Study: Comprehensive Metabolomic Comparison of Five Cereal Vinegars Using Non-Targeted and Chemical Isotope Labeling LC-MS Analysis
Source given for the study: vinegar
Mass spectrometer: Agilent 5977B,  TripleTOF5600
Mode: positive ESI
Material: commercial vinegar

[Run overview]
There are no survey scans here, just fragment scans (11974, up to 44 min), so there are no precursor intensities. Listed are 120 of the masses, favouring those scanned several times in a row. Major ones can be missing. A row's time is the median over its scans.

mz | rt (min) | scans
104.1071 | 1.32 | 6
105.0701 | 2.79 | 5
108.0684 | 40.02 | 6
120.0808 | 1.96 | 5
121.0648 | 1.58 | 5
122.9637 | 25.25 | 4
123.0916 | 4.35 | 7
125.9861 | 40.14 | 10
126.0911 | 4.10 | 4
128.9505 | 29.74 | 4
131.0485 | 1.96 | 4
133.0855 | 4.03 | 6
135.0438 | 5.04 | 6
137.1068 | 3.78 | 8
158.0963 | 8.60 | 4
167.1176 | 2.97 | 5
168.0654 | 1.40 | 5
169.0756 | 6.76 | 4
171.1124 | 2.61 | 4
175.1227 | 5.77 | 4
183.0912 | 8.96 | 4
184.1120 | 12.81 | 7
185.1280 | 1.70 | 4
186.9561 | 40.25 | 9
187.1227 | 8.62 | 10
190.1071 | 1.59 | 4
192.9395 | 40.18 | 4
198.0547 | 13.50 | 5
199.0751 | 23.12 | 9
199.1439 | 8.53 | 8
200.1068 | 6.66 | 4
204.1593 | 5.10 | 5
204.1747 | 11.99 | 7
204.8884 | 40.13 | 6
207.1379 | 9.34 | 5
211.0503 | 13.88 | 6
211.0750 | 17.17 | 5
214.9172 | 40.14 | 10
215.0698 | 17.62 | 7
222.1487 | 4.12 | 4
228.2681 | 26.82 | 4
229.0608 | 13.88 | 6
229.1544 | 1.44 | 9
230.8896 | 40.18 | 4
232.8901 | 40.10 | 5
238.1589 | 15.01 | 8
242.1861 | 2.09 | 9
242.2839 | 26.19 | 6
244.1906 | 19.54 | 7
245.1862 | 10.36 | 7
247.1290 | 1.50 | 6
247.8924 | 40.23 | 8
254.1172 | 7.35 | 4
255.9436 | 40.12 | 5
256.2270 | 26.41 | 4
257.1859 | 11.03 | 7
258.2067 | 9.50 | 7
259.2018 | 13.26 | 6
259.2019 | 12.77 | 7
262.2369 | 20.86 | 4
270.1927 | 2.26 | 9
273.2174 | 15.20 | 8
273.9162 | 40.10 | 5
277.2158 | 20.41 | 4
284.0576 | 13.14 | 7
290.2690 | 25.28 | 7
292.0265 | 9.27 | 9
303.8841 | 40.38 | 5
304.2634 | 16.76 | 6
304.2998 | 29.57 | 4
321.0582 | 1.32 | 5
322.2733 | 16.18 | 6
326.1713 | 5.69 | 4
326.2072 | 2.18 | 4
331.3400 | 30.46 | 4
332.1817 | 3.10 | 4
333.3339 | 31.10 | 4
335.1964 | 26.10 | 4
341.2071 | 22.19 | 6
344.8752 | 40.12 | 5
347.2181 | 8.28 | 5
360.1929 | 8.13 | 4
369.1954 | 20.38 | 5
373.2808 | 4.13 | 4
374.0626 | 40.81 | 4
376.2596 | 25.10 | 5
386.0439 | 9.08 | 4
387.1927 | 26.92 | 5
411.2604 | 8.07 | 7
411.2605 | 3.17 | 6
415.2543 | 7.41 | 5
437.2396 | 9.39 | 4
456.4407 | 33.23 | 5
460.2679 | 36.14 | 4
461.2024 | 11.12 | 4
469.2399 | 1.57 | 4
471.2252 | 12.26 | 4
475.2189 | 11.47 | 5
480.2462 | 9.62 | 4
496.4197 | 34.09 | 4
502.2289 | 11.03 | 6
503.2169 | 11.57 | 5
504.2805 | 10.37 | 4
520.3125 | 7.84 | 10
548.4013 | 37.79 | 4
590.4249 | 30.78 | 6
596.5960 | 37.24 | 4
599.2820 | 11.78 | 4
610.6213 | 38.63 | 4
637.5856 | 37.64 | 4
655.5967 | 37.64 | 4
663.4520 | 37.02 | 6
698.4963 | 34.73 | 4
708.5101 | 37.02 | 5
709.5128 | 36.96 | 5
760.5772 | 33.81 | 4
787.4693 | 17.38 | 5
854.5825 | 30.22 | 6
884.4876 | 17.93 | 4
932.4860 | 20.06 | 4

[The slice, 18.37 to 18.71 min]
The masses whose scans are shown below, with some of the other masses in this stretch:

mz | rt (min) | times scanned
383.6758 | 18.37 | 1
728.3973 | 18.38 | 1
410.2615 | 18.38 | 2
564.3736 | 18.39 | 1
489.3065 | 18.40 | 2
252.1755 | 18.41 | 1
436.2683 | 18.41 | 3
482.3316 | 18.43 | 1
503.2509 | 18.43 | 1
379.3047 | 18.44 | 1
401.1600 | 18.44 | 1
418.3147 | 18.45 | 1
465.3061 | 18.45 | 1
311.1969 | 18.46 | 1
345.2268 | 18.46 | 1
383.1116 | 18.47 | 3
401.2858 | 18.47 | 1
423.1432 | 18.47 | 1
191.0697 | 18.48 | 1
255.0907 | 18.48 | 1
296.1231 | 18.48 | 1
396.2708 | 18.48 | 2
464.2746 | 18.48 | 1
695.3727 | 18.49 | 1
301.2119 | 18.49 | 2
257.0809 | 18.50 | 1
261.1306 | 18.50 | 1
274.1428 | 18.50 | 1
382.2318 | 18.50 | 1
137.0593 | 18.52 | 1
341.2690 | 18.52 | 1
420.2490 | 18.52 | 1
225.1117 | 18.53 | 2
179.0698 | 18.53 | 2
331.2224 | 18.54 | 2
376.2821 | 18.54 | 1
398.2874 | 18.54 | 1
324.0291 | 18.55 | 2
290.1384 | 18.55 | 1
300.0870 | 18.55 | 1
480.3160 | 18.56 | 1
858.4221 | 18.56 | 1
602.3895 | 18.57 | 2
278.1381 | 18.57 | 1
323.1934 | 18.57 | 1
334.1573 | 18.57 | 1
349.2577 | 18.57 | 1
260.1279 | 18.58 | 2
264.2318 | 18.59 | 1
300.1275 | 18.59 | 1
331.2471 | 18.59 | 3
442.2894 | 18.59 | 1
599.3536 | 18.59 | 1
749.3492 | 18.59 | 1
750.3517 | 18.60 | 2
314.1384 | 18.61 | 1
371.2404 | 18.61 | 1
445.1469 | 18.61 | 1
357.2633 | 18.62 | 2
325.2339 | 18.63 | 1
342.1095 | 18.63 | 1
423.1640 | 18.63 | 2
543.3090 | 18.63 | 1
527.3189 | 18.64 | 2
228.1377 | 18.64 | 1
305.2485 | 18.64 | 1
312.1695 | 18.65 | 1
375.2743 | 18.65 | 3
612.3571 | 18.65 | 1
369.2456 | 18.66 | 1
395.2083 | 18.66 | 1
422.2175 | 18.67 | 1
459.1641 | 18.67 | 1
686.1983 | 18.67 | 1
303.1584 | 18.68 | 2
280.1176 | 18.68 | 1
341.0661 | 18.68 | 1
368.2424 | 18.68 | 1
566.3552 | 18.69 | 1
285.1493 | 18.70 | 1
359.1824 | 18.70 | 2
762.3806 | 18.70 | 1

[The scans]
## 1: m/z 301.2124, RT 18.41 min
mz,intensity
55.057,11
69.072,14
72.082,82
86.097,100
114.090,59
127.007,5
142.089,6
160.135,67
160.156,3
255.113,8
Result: Ion formula probably C15H29N2O4+. A better scan would help confirm this. Confidence 0.71.
Peak assignments:
  72.082: C4H10N+
  86.097: C5H12N+

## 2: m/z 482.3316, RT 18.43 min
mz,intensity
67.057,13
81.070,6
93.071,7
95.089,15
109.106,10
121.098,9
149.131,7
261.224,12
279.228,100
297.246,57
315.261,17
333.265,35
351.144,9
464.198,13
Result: Small ions: 93.071 C7H9+, 81.070 C6H9+.

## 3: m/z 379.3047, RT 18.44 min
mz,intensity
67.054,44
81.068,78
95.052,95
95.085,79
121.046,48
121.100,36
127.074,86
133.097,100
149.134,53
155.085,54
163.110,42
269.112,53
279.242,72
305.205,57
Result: Small ions: 133.097 C5H13N2O2+, 67.054 C5H7+.

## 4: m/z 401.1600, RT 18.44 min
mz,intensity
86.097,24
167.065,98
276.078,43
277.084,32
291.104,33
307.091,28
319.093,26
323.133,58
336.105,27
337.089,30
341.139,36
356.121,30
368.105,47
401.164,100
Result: Losses from the precursor: C2H4O2 to 341.139. Small ions: 86.097 C5H12N+.

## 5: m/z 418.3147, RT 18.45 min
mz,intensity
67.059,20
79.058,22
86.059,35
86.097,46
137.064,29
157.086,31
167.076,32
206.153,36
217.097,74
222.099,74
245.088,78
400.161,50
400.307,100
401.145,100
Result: Losses from the precursor: H2O to 400.307. Small ions: 86.097 C5H12N+.

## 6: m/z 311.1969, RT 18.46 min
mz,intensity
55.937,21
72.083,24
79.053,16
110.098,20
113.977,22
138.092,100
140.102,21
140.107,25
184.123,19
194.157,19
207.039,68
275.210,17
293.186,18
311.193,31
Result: Ion formula probably C16H27N2O4+. Much of the strong signal is not assigned to this ion.

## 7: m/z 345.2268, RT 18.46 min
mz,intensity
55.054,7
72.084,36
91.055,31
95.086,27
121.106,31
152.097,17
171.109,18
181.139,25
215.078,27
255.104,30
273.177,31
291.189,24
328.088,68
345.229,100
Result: Small ions: 95.086 C7H11+, 91.055 C7H7+, 55.054 C4H7+.

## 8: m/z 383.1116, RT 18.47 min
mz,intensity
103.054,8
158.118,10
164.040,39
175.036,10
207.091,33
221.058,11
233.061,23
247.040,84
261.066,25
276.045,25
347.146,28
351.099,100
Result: Losses from the precursor: C6H10O5 to 221.058. Small ions: 158.118 C8H16NO2+, 103.054 C8H7+.

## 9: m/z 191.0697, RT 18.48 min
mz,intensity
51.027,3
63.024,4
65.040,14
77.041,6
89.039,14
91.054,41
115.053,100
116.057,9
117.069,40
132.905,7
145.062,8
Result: Ion formula probably C11H11O3+. The call may need more than this one scan. Confidence 0.65.
Peak assignments:
  65.040: C5H5+
  89.039: C7H5+
  91.054: C7H7+
  117.069: C9H9+

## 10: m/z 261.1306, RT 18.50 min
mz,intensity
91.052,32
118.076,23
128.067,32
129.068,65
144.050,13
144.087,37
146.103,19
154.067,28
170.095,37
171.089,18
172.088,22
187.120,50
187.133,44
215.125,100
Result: Ion formula C15H18NO3+; adduct and structure open. What was isolated is the M+1 isotope of that ion.

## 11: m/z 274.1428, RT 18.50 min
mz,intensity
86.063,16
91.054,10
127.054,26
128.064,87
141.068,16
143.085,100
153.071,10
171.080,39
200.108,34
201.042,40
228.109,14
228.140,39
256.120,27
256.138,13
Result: Small ions: 143.085 C11H11+, 127.054 C10H7+, 91.054 C7H7+.

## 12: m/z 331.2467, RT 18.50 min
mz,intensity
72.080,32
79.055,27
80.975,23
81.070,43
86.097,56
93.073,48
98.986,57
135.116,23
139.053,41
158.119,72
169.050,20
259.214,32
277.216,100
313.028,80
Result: Losses from the precursor: 3 H2O to 277.216. Small ions: 135.116 C10H15+, 86.097 C5H12N+, 81.070 C6H9+, 79.055 C6H7+.

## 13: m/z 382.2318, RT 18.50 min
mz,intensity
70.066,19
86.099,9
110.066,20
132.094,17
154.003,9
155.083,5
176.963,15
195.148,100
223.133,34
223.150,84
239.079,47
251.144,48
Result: Small ions: 70.066 C4H8N+. Tentative formulas, best first: C19H32N3O5+ 0.10.

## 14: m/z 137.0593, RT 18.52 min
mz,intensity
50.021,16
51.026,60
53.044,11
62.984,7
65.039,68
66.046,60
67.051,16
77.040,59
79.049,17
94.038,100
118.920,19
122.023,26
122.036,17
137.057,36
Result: Ion formula C8H9O2+; adduct and structure open. May be an in-source fragment. Much of the strong signal is not assigned to this ion.

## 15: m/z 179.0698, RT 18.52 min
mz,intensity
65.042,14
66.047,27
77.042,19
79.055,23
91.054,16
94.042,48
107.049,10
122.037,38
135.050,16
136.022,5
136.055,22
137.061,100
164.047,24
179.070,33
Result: Ion C10H11O3+, likely [M+H]+ of C10H10O3; structure open. Confidence 0.98.
Peak assignments:
  79.055: C6H7+
  91.054: C7H7+
  94.042: C6H6O+•
  107.049: C7H7O+
  122.037: C7H6O2+•
  164.047: C9H8O3+•
  179.070: C10H11O3+ (precursor)

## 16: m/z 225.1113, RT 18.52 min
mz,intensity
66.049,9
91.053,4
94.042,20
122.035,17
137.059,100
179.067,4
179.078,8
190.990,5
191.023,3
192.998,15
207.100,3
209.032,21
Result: Tentative formulas, best first: C12H17O4+ 0.55. The first would be C12H16O4 as [M+H]+.

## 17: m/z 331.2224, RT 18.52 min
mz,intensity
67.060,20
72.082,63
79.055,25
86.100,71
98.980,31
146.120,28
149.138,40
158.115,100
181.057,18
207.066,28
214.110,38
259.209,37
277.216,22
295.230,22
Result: Small ions: 79.055 C6H7+.

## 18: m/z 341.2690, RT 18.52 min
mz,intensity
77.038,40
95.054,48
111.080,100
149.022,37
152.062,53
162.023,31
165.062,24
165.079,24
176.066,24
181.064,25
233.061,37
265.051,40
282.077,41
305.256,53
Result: Ion formula probably C20H37O4+.

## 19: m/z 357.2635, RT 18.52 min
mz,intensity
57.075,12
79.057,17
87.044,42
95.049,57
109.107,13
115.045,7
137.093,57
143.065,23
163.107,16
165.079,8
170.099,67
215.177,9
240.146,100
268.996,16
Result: Small ions: 87.044 C4H7O2+.

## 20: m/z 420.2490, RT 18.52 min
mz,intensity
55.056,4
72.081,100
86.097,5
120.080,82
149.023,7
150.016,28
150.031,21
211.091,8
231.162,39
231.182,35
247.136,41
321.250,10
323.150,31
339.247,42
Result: Small ions: 86.097 C5H12N+, 72.081 C4H10N+.

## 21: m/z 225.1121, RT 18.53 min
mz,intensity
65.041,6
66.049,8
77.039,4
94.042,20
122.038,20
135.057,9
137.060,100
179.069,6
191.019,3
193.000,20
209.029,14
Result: Tentative formulas, best first: C12H17O4+ 0.71. The first would be C12H16O4 as [M+H]+.

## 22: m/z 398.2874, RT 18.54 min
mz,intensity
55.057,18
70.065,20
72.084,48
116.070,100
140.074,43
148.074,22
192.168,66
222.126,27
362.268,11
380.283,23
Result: Losses from the precursor: 2 H2O to 362.268. Small ions: 116.070 C5H10NO2+, 70.065 C4H8N+.

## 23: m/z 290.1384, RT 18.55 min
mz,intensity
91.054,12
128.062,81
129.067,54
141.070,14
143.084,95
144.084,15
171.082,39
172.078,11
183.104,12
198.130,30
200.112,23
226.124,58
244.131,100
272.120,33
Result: Losses from the precursor: CH2O2 + H2O to 226.124. Small ions: 141.070 C11H9+, 91.054 C7H7+.

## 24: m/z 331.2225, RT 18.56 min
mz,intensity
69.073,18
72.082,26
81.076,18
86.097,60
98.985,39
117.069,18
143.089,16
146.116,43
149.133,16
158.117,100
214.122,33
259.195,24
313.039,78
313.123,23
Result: Small ions: 149.133 C11H17+, 86.097 C5H12N+.

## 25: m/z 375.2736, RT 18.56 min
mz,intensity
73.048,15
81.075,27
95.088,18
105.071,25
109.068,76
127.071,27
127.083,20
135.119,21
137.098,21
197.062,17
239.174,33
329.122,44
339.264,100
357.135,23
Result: Ion formula probably C20H39O6+. A better scan would help confirm this. Much of the strong signal is not assigned to this ion.

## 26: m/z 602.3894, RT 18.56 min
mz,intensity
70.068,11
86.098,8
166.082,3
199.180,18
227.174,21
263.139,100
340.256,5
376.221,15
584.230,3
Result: Ion C32H52N5O6+, likely [M+H]+ of C32H51N5O6; structure open. Confidence 0.82. Class: Polypeptides.
Peak assignments:
  86.098: C5H12N+
  199.180: C11H23N2O+
  263.139: C14H19N2O3+
  340.256: C13H34N5O5+
  376.221: C15H30N5O6+

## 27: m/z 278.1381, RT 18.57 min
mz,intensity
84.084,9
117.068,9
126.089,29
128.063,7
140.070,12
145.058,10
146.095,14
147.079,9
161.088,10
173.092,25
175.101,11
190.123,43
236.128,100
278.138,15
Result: Ion C15H20NO4+, likely [M+H]+ of C15H19NO4; structure open. Confidence 0.88.
Peak assignments:
  190.123: C12H16NO+
  236.128: C13H18NO3+
  278.138: C15H20NO4+ (precursor)

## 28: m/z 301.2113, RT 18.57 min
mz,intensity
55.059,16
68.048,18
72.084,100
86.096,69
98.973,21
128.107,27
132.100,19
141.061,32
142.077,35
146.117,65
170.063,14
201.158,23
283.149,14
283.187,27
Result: Ion formula probably C15H29N2O4+.

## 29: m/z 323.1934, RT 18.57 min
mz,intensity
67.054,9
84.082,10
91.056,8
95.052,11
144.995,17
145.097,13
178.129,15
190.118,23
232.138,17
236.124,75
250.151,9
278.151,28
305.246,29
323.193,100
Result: Ion formula probably C15H28N2NaO4+. Another ion of the same compound would help confirm this.

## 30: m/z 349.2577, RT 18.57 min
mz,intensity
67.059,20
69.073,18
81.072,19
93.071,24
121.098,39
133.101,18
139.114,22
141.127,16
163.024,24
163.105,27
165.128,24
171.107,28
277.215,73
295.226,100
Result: Losses from the precursor: 3 H2O to 295.226. Small ions: 133.101 C10H13+, 93.071 C7H9+.

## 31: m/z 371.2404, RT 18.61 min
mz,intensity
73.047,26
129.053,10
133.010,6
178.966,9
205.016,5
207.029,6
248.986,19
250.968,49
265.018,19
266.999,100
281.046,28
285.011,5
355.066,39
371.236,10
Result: Likely siloxane background ion. Confidence 0.95.

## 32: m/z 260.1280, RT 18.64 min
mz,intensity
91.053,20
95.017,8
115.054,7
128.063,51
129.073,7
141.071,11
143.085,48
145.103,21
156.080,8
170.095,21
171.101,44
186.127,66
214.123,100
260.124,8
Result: Ion formula C15H18NO3+; adduct and structure open. Confidence 1.00.
Peak assignments:
  91.053: C7H7+
  115.054: C9H7+
  128.063: C10H8+•
  141.071: C11H9+
  143.085: C11H11+
  156.080: C11H10N+
  186.127: C13H16N+
  214.123: C14H16NO+

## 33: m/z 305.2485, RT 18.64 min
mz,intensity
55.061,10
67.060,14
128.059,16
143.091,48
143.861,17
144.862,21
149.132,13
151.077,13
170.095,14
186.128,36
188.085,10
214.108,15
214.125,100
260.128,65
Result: No annotation.

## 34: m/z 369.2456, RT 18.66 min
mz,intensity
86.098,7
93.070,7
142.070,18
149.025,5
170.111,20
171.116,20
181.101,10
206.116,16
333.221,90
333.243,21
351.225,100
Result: Small ions: 93.070 C7H9+, 86.098 C5H12N+.

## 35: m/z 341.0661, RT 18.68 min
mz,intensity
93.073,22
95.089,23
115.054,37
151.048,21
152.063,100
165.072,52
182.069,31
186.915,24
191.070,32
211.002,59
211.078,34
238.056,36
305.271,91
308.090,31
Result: Small ions: 115.054 C9H7+.

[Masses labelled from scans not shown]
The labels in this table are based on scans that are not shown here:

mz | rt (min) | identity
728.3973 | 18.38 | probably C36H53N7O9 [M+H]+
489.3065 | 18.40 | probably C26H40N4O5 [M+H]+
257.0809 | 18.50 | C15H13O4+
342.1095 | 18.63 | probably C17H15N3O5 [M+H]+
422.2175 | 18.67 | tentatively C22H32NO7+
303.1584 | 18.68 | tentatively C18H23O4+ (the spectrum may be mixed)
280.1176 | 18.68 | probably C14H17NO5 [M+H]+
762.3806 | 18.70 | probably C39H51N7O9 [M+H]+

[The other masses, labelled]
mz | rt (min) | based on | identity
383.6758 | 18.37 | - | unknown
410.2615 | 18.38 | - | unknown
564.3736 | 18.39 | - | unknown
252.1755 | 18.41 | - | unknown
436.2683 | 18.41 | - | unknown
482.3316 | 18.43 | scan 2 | unknown
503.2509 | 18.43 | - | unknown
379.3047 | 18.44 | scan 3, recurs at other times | unknown (perhaps background, or a peak's tail)
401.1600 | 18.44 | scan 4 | unknown
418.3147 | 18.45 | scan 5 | unknown
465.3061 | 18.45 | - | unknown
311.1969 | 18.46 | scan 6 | tentatively C16H27N2O4+ (the spectrum may be mixed)
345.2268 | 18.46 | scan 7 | unknown
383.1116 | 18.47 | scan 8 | unknown
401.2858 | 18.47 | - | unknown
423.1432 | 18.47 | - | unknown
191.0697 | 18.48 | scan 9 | tentatively C11H11O3+
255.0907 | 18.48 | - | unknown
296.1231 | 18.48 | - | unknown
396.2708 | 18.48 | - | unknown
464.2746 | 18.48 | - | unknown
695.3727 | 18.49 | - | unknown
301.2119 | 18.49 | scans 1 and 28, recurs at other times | tentatively C15H29N2O4+ (perhaps background, or a peak's tail)
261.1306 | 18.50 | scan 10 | perhaps an isotope peak of C15H18NO3+
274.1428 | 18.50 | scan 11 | unknown
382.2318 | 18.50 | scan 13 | unknown
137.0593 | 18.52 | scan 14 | probably C8H9O2+ (the spectrum may be mixed)
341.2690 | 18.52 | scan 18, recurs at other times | tentatively C20H37O4+ (perhaps background, or a peak's tail)
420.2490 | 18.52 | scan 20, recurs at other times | unknown (perhaps background, or a peak's tail)
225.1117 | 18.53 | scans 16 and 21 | unknown
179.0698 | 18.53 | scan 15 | probably C10H10O3 [M+H]+
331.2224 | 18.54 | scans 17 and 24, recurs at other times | unknown (perhaps background, or a peak's tail)
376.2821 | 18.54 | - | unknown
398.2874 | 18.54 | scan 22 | unknown
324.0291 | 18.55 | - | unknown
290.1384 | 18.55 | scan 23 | unknown
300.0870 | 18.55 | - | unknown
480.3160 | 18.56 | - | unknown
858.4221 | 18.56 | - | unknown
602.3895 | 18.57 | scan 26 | probably C32H51N5O6 [M+H]+
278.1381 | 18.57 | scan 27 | probably C15H19NO4 [M+H]+
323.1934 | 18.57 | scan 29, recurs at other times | tentatively C15H28N2NaO4+ (perhaps background, or a peak's tail)
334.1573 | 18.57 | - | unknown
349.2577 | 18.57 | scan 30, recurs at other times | unknown (perhaps background, or a peak's tail)
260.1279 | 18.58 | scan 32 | C15H18NO3+
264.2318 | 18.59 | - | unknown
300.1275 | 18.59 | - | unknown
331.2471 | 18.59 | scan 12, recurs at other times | unknown (perhaps background, or a peak's tail)
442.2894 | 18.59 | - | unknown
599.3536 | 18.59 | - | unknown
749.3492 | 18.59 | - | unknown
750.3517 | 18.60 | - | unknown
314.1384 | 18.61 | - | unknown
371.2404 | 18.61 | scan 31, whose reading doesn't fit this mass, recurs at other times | unknown (perhaps background, or a peak's tail)
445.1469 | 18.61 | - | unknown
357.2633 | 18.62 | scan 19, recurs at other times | unknown (perhaps background, or a peak's tail)
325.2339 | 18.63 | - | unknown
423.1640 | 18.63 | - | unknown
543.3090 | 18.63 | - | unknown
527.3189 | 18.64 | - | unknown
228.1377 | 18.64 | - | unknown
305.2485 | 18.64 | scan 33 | unknown
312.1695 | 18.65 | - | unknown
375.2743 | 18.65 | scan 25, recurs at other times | tentatively C20H39O6+ (the spectrum may be mixed) (perhaps background, or a peak's tail)
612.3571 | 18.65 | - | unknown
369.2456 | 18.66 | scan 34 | unknown
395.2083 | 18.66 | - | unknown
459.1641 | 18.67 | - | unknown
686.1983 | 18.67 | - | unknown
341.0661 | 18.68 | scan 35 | unknown
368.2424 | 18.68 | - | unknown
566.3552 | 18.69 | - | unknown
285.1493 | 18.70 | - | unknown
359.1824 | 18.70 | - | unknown